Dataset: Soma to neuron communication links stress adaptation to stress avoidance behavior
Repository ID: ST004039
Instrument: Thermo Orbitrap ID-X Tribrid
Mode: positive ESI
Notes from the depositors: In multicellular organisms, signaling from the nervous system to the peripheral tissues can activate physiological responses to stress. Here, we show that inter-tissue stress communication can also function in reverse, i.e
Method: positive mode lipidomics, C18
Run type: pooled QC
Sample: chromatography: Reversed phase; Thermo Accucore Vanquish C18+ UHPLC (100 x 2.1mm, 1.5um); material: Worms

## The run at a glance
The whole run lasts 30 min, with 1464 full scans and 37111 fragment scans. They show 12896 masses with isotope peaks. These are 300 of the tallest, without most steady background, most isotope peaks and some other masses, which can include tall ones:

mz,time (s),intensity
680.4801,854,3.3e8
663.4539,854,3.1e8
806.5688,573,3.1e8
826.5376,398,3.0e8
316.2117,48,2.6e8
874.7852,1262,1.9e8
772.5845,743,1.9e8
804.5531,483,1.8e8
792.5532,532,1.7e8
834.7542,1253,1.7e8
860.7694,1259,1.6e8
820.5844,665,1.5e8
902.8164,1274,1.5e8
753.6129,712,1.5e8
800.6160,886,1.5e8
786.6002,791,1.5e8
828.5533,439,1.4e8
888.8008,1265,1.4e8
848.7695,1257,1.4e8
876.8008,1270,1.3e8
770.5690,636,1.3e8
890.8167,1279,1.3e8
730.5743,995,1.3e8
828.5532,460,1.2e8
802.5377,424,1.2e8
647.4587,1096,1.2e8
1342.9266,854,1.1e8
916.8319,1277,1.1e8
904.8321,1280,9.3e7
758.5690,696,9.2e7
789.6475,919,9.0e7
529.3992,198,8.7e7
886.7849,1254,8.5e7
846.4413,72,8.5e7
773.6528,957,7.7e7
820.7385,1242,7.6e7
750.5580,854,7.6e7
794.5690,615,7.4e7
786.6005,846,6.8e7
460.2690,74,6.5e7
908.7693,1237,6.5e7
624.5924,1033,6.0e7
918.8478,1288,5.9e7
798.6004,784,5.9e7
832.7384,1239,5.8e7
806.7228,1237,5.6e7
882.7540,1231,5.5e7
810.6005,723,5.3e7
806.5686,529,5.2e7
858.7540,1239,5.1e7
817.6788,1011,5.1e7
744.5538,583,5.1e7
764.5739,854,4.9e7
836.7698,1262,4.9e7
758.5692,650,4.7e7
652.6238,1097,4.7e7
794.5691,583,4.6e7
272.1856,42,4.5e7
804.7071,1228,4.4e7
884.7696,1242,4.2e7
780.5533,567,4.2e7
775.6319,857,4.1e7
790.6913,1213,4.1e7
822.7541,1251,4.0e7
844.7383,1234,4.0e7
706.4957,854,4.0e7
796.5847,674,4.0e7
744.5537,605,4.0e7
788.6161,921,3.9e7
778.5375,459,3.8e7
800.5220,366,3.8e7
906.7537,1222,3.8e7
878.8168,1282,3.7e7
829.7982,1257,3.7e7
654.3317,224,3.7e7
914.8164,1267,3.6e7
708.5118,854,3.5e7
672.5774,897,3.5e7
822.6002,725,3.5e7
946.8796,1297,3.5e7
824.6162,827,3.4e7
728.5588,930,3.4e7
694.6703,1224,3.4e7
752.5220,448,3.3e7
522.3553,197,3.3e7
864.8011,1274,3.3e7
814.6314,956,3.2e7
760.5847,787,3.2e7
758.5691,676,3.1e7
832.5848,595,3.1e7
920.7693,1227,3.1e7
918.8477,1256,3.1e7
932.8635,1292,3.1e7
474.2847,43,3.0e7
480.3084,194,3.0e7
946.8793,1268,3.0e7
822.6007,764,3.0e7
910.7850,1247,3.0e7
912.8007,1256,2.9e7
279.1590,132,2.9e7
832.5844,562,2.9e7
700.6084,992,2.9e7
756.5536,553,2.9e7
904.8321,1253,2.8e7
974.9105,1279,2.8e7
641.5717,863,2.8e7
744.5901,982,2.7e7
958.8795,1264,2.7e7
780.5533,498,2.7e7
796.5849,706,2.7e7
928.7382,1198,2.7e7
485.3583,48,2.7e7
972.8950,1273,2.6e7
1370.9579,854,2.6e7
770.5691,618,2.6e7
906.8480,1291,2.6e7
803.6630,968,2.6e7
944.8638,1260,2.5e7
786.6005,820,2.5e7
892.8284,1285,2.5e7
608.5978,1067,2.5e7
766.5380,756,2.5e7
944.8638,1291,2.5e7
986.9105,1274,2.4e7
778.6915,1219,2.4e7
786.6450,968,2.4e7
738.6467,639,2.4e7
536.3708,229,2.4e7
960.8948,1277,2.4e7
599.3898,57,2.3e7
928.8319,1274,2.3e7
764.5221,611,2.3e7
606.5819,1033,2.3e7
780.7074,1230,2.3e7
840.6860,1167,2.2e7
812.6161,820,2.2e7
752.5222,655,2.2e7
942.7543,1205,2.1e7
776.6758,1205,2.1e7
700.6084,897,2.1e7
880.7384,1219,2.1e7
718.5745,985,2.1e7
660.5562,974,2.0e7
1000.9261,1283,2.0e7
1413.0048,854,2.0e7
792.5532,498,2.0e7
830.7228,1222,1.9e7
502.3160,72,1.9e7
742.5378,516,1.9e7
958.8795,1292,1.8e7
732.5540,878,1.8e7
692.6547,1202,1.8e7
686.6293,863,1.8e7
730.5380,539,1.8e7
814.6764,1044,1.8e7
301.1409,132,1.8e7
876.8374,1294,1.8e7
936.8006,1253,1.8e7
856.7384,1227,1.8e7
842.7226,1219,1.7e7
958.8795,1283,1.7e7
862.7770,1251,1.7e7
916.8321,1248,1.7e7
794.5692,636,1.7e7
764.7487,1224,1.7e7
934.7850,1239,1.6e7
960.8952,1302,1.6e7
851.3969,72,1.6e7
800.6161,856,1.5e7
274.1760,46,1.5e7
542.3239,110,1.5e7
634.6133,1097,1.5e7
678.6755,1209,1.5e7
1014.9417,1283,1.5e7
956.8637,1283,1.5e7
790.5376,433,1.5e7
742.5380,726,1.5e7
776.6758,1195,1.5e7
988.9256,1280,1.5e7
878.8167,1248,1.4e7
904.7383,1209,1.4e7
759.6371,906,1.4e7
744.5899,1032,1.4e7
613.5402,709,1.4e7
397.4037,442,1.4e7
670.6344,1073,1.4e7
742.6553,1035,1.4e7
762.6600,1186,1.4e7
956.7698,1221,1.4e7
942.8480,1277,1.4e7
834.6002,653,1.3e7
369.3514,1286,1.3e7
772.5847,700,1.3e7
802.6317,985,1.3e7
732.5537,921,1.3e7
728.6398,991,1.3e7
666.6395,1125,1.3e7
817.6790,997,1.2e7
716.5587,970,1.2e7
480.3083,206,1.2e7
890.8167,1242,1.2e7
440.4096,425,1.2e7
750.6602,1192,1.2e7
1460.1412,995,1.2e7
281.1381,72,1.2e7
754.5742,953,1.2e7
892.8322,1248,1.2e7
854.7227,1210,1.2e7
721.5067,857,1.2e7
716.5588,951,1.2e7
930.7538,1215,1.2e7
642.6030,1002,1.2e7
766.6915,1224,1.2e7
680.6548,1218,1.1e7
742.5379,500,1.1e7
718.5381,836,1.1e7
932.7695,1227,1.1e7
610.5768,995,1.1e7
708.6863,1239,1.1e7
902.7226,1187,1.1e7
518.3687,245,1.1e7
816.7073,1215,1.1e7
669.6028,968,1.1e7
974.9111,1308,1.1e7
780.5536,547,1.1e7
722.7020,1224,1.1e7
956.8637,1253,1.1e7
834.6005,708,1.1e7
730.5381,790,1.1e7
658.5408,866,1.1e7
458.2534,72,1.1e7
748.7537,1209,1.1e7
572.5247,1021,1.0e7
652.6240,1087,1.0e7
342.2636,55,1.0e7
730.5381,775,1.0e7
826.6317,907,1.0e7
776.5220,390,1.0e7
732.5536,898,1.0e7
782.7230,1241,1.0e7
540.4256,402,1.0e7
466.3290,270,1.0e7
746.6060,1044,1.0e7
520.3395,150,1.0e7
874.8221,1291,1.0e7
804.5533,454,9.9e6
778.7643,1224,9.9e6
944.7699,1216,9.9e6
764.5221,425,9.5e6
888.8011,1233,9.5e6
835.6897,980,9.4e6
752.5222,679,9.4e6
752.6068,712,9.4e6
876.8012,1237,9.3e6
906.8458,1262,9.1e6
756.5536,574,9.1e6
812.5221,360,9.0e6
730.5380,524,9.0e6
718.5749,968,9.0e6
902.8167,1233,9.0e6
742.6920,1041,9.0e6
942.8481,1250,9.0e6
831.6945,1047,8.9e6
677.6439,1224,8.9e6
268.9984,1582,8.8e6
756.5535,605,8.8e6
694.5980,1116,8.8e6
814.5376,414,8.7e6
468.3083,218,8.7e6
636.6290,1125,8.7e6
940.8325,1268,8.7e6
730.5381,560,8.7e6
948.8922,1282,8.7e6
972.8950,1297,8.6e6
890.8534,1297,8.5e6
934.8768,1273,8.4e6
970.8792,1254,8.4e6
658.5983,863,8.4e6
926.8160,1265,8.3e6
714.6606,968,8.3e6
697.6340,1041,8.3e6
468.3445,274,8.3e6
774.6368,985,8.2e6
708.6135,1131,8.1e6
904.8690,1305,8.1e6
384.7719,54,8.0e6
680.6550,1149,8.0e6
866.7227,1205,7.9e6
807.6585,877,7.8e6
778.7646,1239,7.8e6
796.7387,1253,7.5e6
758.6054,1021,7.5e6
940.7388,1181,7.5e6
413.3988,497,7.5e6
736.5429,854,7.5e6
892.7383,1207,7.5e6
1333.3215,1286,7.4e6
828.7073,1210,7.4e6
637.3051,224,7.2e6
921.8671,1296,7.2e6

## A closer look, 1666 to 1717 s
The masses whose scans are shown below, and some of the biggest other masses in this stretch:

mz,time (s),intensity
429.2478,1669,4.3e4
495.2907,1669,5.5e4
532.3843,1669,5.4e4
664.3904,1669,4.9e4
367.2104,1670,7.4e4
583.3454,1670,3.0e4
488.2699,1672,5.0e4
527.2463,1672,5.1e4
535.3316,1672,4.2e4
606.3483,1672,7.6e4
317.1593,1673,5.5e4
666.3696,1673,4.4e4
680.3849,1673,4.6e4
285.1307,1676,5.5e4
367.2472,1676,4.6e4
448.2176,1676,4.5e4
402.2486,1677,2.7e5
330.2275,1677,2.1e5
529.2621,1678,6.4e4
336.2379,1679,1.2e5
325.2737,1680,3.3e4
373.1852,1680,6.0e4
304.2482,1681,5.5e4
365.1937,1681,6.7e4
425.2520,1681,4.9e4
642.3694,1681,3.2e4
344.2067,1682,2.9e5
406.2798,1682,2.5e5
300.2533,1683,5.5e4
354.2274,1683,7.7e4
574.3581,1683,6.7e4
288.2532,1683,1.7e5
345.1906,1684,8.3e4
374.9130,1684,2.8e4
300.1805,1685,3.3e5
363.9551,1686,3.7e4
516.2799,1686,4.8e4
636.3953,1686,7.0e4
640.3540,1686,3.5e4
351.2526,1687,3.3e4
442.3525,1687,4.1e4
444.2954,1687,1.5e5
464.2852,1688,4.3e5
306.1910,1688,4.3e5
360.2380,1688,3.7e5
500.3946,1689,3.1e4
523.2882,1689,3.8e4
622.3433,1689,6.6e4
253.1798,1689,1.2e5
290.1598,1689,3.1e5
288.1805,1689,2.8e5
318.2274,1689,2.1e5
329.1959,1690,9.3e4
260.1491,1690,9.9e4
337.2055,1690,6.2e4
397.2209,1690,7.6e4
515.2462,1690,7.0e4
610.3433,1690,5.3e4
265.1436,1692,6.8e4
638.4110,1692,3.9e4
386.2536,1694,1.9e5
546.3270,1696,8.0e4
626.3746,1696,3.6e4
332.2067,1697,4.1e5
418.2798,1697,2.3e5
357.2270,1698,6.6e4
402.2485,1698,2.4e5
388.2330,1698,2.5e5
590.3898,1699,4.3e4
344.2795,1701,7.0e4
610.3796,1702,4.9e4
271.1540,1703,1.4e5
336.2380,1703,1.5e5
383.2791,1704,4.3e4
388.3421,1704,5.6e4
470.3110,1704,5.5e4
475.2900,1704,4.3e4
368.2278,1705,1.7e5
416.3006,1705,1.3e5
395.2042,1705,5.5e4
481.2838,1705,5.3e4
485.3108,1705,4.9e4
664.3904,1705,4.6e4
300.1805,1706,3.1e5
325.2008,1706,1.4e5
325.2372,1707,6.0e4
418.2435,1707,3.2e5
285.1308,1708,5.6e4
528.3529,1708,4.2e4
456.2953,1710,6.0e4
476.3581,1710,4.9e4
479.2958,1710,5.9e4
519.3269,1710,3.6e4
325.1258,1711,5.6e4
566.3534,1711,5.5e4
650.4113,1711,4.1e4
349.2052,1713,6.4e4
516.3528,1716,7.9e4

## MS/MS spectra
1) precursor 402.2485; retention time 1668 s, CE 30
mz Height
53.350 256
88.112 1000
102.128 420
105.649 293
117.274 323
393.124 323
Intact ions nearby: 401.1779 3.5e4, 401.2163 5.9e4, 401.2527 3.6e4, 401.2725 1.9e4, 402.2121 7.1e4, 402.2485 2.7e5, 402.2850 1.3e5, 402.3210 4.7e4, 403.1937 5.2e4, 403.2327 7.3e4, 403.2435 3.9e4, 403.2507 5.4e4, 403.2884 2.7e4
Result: Tentative composition C20H36NO7+. This scan alone may not settle the call. Estimated probability 0.71. The spectrum may be mixed.
Peak assignments: m/z 88.112 C5H14N+ | m/z 102.128 C6H16N+

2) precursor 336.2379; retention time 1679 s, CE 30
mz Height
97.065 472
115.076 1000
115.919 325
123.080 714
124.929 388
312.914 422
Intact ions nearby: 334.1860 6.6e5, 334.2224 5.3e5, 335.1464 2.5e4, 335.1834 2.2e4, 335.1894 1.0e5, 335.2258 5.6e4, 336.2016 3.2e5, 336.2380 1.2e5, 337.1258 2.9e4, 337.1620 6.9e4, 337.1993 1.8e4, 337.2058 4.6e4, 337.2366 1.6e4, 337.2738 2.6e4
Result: Tentative composition C16H34NO6+. Estimated probability 0.69. The spectrum may be mixed.
Peak assignments: m/z 97.065 C6H9O+ | m/z 115.076 C6H11O2+ | m/z 123.080 C8H11O+

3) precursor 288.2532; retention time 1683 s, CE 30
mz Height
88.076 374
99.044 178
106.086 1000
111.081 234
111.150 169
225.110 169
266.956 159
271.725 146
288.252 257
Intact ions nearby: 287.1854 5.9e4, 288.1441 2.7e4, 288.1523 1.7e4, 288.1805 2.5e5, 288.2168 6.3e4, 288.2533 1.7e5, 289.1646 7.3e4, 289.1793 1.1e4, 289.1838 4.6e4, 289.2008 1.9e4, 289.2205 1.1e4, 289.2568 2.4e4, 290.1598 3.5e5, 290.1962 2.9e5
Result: [M+H]+ of C16H33NO3; a weak lead is Lauryl diethanolamide, CCCCCCCCCCCC(=O)N(CCO)CCO or something close to it. Estimated probability 0.65. The spectrum may be mixed.
Peak assignments: m/z 88.076 C4H10NO+ | m/z 99.044 C5H7O2+ | m/z 106.086 C4H12NO2+ | m/z 111.081 C7H11O+ | m/z 288.252 precursor
Ranked candidates for C16H33NO3 [M+H]+: 47% Lauryl diethanolamide, CCCCCCCCCCCC(=O)N(CCO)CCO | 53% other

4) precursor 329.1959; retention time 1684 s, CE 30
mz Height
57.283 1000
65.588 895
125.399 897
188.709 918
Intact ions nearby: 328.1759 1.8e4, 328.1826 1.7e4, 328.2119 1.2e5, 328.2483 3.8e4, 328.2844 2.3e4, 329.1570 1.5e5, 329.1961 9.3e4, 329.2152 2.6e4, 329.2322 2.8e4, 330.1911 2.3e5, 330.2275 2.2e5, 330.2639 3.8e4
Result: Tentative composition C17H29O6+. Another ion of the same compound would help confirm this. Some main peaks are unassigned, so the spectrum may be mixed. The spectrum may be mixed.

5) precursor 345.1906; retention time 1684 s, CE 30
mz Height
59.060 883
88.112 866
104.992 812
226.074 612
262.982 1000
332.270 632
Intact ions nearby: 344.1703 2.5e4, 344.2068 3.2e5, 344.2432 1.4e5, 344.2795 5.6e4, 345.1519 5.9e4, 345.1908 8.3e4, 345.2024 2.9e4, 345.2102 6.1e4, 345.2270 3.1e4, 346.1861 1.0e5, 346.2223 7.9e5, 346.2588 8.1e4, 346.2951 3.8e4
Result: Tentative composition C17H29O7+. Another ion of the same compound would help confirm this. Some main peaks are unassigned, so the spectrum may be mixed. The spectrum may be mixed.

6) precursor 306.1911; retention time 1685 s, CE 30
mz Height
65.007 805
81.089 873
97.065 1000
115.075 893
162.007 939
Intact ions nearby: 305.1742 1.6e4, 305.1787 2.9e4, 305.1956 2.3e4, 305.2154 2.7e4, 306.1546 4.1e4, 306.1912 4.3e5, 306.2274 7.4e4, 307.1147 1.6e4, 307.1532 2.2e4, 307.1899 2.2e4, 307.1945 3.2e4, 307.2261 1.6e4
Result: Tentative composition C14H28NO6+. This scan alone may not settle the call. Some main peaks are unassigned, so the spectrum may be mixed.

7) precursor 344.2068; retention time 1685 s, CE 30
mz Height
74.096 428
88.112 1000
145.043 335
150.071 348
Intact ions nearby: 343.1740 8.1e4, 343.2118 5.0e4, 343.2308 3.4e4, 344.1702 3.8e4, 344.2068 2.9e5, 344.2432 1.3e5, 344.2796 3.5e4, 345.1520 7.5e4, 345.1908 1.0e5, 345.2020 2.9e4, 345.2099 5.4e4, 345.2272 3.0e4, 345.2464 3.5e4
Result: Tentative composition C17H30NO6+. This scan alone may not settle the call. Estimated probability 0.85.
Peak assignments: m/z 74.096 C4H12N+ | m/z 88.112 C5H14N+

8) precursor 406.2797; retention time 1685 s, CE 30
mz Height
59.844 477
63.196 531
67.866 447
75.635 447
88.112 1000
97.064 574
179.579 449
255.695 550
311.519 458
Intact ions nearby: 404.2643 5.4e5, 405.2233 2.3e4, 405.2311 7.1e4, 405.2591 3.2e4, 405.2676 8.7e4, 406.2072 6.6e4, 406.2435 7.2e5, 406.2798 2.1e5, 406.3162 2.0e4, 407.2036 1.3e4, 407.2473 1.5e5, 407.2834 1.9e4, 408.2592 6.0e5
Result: Tentative composition C20H40NO7+. This scan alone may not settle the call. Some main peaks are unassigned, so the spectrum may be mixed. The spectrum may be mixed.

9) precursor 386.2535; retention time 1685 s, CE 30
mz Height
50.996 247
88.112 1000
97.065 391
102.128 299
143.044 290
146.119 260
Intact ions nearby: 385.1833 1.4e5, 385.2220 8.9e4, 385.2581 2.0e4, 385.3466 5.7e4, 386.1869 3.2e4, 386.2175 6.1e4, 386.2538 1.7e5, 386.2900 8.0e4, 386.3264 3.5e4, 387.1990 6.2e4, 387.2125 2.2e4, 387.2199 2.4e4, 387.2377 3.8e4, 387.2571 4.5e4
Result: Tentative composition C20H36NO6+. This scan alone may not settle the call. Estimated probability 0.88. The spectrum may be mixed.
Peak assignments: m/z 97.065 C6H9O+

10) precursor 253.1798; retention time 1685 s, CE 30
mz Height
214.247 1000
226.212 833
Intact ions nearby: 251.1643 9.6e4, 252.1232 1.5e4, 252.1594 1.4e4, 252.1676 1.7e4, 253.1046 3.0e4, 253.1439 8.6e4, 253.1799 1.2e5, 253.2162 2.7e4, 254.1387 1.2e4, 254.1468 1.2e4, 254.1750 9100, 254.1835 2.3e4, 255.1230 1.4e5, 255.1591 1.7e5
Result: Tentative composition C15H25O3+. This scan alone may not settle the call. The spectrum may be mixed.

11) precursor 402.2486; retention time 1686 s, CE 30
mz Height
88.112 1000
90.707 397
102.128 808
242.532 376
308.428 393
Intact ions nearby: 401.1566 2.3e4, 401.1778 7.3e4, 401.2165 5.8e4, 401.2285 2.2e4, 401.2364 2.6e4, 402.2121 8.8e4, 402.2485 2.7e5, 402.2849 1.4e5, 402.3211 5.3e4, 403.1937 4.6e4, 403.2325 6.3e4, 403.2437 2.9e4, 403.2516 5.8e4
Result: Tentative composition C20H36NO7+. This scan alone may not settle the call. Estimated probability 0.74. The spectrum may be mixed.
Peak assignments: m/z 88.112 C5H14N+ | m/z 102.128 C6H16N+

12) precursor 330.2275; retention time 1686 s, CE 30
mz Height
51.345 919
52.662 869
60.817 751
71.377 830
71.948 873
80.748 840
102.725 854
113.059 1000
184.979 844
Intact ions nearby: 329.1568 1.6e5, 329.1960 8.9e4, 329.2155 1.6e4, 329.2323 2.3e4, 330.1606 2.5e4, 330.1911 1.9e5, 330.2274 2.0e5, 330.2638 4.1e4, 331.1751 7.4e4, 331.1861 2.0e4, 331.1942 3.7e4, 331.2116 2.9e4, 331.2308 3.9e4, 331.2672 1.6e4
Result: Tentative composition C17H32NO5+. Some main peaks are unassigned, so the spectrum may be mixed. The spectrum may be mixed.

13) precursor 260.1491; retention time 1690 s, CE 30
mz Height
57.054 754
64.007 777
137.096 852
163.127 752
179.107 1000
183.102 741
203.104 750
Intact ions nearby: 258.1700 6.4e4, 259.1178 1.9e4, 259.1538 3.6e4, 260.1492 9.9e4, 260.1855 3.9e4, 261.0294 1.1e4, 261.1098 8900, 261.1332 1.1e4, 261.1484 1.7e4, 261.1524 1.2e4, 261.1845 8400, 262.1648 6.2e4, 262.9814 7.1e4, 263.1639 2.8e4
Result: Tentative composition C12H22NO5+.

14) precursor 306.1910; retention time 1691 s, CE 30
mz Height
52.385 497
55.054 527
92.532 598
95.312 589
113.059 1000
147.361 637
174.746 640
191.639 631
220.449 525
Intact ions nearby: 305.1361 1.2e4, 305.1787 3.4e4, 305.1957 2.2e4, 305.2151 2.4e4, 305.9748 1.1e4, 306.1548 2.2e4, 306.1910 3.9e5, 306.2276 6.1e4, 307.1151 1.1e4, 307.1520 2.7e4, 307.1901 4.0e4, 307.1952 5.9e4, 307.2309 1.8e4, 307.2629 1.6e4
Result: Composition C14H28NO6+; not identified further. This scan alone may not settle the call. Some main peaks are unassigned, so the spectrum may be mixed.

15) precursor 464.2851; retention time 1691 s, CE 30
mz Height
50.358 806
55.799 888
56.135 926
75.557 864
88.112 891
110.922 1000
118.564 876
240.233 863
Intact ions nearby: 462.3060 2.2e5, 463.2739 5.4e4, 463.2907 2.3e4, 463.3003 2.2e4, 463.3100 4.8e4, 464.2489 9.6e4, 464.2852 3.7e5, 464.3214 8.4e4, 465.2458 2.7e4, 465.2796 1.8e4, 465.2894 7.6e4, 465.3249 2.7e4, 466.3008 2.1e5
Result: Tentative composition C22H42NO9+. This scan alone may not settle the call. Some main peaks are unassigned, so the spectrum may be mixed.

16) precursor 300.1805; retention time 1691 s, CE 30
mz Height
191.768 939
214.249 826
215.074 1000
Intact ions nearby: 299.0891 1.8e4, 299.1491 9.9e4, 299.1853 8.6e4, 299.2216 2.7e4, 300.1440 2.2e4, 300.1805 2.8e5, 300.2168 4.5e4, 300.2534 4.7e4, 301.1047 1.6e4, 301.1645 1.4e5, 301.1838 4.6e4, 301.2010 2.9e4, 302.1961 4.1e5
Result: Tentative composition C15H26NO5+. This scan alone may not settle the call. Some main peaks are unassigned, so the spectrum may be mixed.

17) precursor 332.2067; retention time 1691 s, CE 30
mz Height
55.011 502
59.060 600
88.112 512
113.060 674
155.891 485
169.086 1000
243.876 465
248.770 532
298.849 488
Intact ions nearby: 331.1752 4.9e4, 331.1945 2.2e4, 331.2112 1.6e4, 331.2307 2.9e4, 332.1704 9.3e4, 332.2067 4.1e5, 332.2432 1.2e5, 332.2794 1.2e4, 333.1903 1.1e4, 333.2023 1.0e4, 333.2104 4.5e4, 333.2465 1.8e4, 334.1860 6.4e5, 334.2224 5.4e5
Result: Tentative composition C16H30NO6+. This scan alone may not settle the call. Some main peaks are unassigned, so the spectrum may be mixed.

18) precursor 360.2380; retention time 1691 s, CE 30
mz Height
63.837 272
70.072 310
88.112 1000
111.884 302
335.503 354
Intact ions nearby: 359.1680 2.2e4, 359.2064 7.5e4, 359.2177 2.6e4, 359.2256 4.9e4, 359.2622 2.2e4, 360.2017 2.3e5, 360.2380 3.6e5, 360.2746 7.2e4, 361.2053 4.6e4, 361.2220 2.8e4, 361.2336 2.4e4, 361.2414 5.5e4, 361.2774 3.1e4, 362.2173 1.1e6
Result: Tentative composition C18H34NO6+. Some main peaks are unassigned, so the spectrum may be mixed.

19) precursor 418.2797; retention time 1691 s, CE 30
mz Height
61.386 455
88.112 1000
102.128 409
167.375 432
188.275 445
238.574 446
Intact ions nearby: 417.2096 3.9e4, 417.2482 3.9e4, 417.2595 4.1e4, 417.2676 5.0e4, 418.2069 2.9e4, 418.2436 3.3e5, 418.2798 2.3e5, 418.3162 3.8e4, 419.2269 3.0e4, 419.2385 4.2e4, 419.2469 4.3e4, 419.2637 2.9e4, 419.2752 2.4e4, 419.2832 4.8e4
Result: Tentative composition C21H40NO7+. This scan alone may not settle the call. Some main peaks are unassigned, so the spectrum may be mixed. The spectrum may be mixed.

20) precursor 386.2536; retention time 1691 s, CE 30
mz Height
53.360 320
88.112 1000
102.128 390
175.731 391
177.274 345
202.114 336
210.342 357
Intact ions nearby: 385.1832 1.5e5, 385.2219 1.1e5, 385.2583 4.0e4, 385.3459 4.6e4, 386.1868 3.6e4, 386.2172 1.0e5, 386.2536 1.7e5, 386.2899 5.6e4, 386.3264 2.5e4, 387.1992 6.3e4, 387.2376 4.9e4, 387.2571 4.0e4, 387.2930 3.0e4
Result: Tentative composition C20H36NO6+. This scan alone may not settle the call. Some main peaks are unassigned, so the spectrum may be mixed. The spectrum may be mixed.

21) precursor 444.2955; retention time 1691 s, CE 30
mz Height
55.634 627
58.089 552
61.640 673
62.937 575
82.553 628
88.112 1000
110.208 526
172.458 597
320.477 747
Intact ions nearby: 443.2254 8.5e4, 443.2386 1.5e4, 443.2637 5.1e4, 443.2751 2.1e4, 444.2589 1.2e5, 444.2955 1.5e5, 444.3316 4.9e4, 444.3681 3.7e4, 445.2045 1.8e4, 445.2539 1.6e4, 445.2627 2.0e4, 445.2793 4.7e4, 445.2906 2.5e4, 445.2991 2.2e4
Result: Tentative composition C23H42NO7+. This scan alone may not settle the call. Some main peaks are unassigned, so the spectrum may be mixed. The spectrum may be mixed.

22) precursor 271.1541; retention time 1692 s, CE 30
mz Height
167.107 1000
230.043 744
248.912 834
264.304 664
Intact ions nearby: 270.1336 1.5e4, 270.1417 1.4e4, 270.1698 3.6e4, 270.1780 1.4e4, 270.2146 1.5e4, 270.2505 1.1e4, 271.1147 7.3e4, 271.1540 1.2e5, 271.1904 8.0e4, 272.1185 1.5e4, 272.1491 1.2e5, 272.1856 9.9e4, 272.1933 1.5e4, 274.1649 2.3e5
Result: Tentative composition C14H23O5+. Another ion of the same compound would help confirm this. Some main peaks are unassigned, so the spectrum may be mixed. The spectrum may be mixed.

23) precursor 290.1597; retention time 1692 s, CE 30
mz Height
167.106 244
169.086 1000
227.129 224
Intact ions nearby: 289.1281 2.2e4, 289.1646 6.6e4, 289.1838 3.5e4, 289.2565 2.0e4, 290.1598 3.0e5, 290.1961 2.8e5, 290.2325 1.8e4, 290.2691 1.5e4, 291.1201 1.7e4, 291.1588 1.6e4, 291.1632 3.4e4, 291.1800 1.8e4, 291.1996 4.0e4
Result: Tentative composition C13H24NO6+. Estimated probability 0.85. The spectrum may be mixed.
Peak assignments: m/z 167.106 C10H15O2+ | m/z 169.086 C9H13O3+
Ranked candidates for C13H23NO6 [M+H]+: 26% diethyl 2-[(2S)-4-methyl-1-nitropentan-2-yl]propanedioate, CCOC(=O)C(C(=O)OCC)C(CC(C)C)C[N+](=O)[O-] | 74% other

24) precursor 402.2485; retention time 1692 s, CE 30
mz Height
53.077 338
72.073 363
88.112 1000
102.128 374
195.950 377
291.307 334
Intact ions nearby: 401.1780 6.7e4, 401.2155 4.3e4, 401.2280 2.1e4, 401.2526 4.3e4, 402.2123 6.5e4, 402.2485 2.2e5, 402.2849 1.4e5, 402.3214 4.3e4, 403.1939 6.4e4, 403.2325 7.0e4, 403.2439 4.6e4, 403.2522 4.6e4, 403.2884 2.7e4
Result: Tentative composition C20H36NO7+. This scan alone may not settle the call. Some main peaks are unassigned, so the spectrum may be mixed. The spectrum may be mixed.

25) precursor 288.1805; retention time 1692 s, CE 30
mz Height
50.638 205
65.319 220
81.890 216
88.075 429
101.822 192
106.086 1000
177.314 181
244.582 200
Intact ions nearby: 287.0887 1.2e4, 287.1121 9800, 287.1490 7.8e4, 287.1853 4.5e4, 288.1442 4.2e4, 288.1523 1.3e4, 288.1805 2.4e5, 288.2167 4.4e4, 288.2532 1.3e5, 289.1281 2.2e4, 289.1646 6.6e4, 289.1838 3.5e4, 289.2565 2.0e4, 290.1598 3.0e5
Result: Composition C14H26NO5+; not identified further. Estimated probability 0.93.
Peak assignments: m/z 88.075 C4H10NO+ | m/z 106.086 C4H12NO2+

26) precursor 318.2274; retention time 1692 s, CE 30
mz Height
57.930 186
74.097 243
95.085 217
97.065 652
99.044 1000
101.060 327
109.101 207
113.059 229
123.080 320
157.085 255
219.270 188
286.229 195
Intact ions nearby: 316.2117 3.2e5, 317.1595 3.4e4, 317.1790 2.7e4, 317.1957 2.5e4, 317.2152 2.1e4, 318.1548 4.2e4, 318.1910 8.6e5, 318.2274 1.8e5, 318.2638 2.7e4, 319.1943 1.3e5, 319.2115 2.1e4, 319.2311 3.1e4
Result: Tentative composition C16H32NO5+. Estimated probability 0.83. The spectrum may be mixed.
Peak assignments: m/z 74.097 C4H12N+ | m/z 95.085 C7H11+ | m/z 97.065 C6H9O+ | m/z 99.044 C5H7O2+ | m/z 101.060 C5H9O2+ | m/z 109.101 C8H13+ | m/z 113.059 C6H9O2+ | m/z 123.080 C8H11O+ | m/z 157.085 C8H13O3+

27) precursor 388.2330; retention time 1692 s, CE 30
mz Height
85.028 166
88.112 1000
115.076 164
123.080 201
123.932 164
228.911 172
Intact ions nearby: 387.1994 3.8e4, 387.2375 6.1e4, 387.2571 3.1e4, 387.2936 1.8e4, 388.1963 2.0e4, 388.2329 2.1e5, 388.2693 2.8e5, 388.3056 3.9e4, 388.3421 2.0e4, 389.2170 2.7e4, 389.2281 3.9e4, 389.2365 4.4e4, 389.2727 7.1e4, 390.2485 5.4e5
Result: Tentative composition C19H34NO7+. This scan alone may not settle the call. Estimated probability 0.84. The spectrum may be mixed.
Peak assignments: m/z 85.028 C4H5O2+ | m/z 88.112 C5H14N+ | m/z 123.080 C8H11O+

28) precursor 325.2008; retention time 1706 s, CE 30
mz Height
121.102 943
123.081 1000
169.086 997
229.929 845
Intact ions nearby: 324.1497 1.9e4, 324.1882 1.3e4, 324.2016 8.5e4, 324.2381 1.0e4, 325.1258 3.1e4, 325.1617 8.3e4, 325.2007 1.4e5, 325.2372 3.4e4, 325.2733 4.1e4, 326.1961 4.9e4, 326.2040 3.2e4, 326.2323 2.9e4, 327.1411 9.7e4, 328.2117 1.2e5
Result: Composition C18H29O5+; not identified further. Estimated probability 0.90.
Peak assignments: m/z 121.102 C9H13+ | m/z 123.081 C8H11O+ | m/z 169.086 C9H13O3+

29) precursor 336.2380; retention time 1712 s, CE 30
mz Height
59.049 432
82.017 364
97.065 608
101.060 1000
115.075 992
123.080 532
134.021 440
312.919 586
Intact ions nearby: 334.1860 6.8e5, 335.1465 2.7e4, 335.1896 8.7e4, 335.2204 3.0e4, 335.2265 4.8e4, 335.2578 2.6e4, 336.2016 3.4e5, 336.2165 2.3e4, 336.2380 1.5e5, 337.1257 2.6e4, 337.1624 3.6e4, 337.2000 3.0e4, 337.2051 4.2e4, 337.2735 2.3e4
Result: Composition C16H34NO6+; not identified further. Estimated probability 0.97.
Peak assignments: m/z 59.049 C3H7O+ | m/z 97.065 C6H9O+ | m/z 101.060 C5H9O2+ | m/z 115.075 C6H11O2+ | m/z 123.080 C8H11O+

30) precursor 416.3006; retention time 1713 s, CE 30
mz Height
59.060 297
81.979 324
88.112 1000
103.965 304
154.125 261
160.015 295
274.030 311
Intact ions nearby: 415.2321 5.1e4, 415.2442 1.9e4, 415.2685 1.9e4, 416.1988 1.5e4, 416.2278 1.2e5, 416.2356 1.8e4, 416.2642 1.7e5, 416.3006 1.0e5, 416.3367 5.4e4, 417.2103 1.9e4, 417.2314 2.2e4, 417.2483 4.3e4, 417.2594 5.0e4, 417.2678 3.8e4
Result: Tentative composition C22H42NO6+. This scan alone may not settle the call. Some main peaks are unassigned, so the spectrum may be mixed. The spectrum may be mixed.

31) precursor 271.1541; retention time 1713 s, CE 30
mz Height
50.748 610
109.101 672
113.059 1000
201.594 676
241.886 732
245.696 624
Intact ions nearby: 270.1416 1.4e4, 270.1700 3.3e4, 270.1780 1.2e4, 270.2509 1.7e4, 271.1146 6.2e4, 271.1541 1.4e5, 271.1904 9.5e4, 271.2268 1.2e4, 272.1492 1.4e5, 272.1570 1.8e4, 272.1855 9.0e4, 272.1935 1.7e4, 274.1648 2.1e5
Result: Tentative composition C14H23O5+. This scan alone may not settle the call. Some main peaks are unassigned, so the spectrum may be mixed. The spectrum may be mixed.

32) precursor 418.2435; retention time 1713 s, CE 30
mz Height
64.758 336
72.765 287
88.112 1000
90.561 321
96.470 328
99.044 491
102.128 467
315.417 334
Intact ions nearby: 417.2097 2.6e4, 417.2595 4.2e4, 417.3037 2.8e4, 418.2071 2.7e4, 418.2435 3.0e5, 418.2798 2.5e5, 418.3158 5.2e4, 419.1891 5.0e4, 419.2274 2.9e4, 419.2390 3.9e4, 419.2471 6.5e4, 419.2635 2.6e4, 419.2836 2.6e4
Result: Tentative composition C20H36NO8+. This scan alone may not settle the call. Estimated probability 0.76. The spectrum may be mixed.
Peak assignments: m/z 88.112 C5H14N+ | m/z 99.044 C5H7O2+ | m/z 102.128 C6H16N+

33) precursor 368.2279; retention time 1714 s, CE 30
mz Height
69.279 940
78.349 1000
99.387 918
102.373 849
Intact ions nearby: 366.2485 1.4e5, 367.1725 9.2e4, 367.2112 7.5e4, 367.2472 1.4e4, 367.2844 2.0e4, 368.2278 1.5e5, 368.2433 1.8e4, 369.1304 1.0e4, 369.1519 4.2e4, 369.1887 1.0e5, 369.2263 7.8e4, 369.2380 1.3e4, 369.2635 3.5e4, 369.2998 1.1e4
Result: Tentative composition C16H34NO8+. Another ion of the same compound would help confirm this. Some main peaks are unassigned, so the spectrum may be mixed.

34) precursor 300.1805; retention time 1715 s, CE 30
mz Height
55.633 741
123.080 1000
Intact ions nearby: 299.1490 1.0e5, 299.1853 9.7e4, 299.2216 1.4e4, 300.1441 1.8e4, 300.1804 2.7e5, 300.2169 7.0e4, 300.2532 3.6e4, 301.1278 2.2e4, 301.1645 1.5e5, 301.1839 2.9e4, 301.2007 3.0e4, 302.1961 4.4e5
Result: Tentative composition C15H26NO5+. This scan alone may not settle the call. Estimated probability 0.87.
Peak assignments: m/z 123.080 C8H11O+

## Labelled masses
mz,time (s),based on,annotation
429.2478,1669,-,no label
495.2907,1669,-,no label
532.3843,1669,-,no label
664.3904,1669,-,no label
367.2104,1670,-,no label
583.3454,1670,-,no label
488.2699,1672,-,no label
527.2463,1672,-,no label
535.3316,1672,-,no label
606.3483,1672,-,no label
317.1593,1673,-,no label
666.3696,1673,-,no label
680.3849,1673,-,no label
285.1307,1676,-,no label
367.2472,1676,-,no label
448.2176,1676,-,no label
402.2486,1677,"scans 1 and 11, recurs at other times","tentatively C20H36NO7+ (the spectrum may be mixed) (perhaps background, or a peak's tail)"
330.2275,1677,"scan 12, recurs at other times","tentatively C17H32NO5+ (the spectrum may be mixed) (perhaps background, or a peak's tail)"
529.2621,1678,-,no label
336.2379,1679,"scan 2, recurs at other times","tentatively C16H34NO6+ (the spectrum may be mixed) (perhaps background, or a peak's tail)"
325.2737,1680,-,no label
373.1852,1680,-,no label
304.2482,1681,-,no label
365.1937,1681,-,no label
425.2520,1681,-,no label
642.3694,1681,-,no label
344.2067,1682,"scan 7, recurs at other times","tentatively C17H30NO6+ (perhaps background, or a peak's tail)"
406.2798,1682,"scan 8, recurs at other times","tentatively C20H40NO7+ (the spectrum may be mixed) (perhaps background, or a peak's tail)"
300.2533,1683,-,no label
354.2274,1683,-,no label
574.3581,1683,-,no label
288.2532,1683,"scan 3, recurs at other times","tentatively Lauryl diethanolamide or an isomer, C16H33NO3 [M+H]+ (the spectrum may be mixed), usually a lab contaminant (perhaps background, or a peak's tail)"
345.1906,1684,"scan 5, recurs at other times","tentatively C17H29O7+ (the spectrum may be mixed) (perhaps background, or a peak's tail)"
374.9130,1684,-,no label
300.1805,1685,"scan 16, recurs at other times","tentatively C15H26NO5+ (the spectrum may be mixed) (perhaps background, or a peak's tail)"
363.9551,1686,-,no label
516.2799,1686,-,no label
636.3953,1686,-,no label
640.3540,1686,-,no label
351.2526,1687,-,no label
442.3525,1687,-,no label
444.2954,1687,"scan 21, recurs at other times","tentatively C23H42NO7+ (the spectrum may be mixed) (perhaps background, or a peak's tail)"
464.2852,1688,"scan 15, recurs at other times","tentatively C22H42NO9+ (the spectrum may be mixed) (perhaps background, or a peak's tail)"
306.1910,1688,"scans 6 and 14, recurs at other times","tentatively C14H28NO6+ (the spectrum may be mixed) (perhaps background, or a peak's tail)"
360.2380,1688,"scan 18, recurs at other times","tentatively C18H34NO6+ (the spectrum may be mixed) (perhaps background, or a peak's tail)"
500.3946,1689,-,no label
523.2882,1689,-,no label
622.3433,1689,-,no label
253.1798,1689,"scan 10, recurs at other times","tentatively C15H25O3+ (the spectrum may be mixed) (perhaps background, or a peak's tail)"
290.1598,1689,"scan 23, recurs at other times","tentatively C13H24NO6+ (the spectrum may be mixed) (perhaps background, or a peak's tail)"
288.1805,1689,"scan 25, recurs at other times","C14H26NO5+ (perhaps background, or a peak's tail)"
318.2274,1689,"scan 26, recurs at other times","tentatively C16H32NO5+ (the spectrum may be mixed) (perhaps background, or a peak's tail)"
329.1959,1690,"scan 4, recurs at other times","tentatively C17H29O6+ (the spectrum may be mixed) (perhaps background, or a peak's tail)"
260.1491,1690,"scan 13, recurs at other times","tentatively C12H22NO5+ (perhaps background, or a peak's tail)"
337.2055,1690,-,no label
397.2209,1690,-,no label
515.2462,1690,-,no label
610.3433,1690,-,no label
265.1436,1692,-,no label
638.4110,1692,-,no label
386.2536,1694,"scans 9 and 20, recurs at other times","tentatively C20H36NO6+ (the spectrum may be mixed) (perhaps background, or a peak's tail)"
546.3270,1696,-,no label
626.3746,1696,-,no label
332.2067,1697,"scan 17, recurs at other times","tentatively C16H30NO6+ (the spectrum may be mixed) (perhaps background, or a peak's tail)"
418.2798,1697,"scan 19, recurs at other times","tentatively C21H40NO7+ (the spectrum may be mixed) (perhaps background, or a peak's tail)"
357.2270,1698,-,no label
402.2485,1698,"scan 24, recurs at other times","tentatively C20H36NO7+ (the spectrum may be mixed) (perhaps background, or a peak's tail)"
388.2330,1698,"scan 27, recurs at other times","tentatively C19H34NO7+ (the spectrum may be mixed) (perhaps background, or a peak's tail)"
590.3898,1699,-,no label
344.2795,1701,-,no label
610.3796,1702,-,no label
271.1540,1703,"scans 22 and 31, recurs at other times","tentatively C14H23O5+ (the spectrum may be mixed) (perhaps background, or a peak's tail)"
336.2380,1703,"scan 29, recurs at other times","C16H34NO6+ (perhaps background, or a peak's tail)"
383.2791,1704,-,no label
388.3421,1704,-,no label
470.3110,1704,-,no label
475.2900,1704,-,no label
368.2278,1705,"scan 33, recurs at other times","tentatively C16H34NO8+ (the spectrum may be mixed) (perhaps background, or a peak's tail)"
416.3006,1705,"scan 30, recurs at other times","tentatively C22H42NO6+ (the spectrum may be mixed) (perhaps background, or a peak's tail)"
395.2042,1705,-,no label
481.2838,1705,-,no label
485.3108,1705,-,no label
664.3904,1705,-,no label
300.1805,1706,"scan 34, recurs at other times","tentatively C15H26NO5+ (perhaps background, or a peak's tail)"
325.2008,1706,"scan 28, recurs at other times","C18H29O5+ (perhaps background, or a peak's tail)"
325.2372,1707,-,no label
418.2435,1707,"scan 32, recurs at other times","tentatively C20H36NO8+ (the spectrum may be mixed) (perhaps background, or a peak's tail)"
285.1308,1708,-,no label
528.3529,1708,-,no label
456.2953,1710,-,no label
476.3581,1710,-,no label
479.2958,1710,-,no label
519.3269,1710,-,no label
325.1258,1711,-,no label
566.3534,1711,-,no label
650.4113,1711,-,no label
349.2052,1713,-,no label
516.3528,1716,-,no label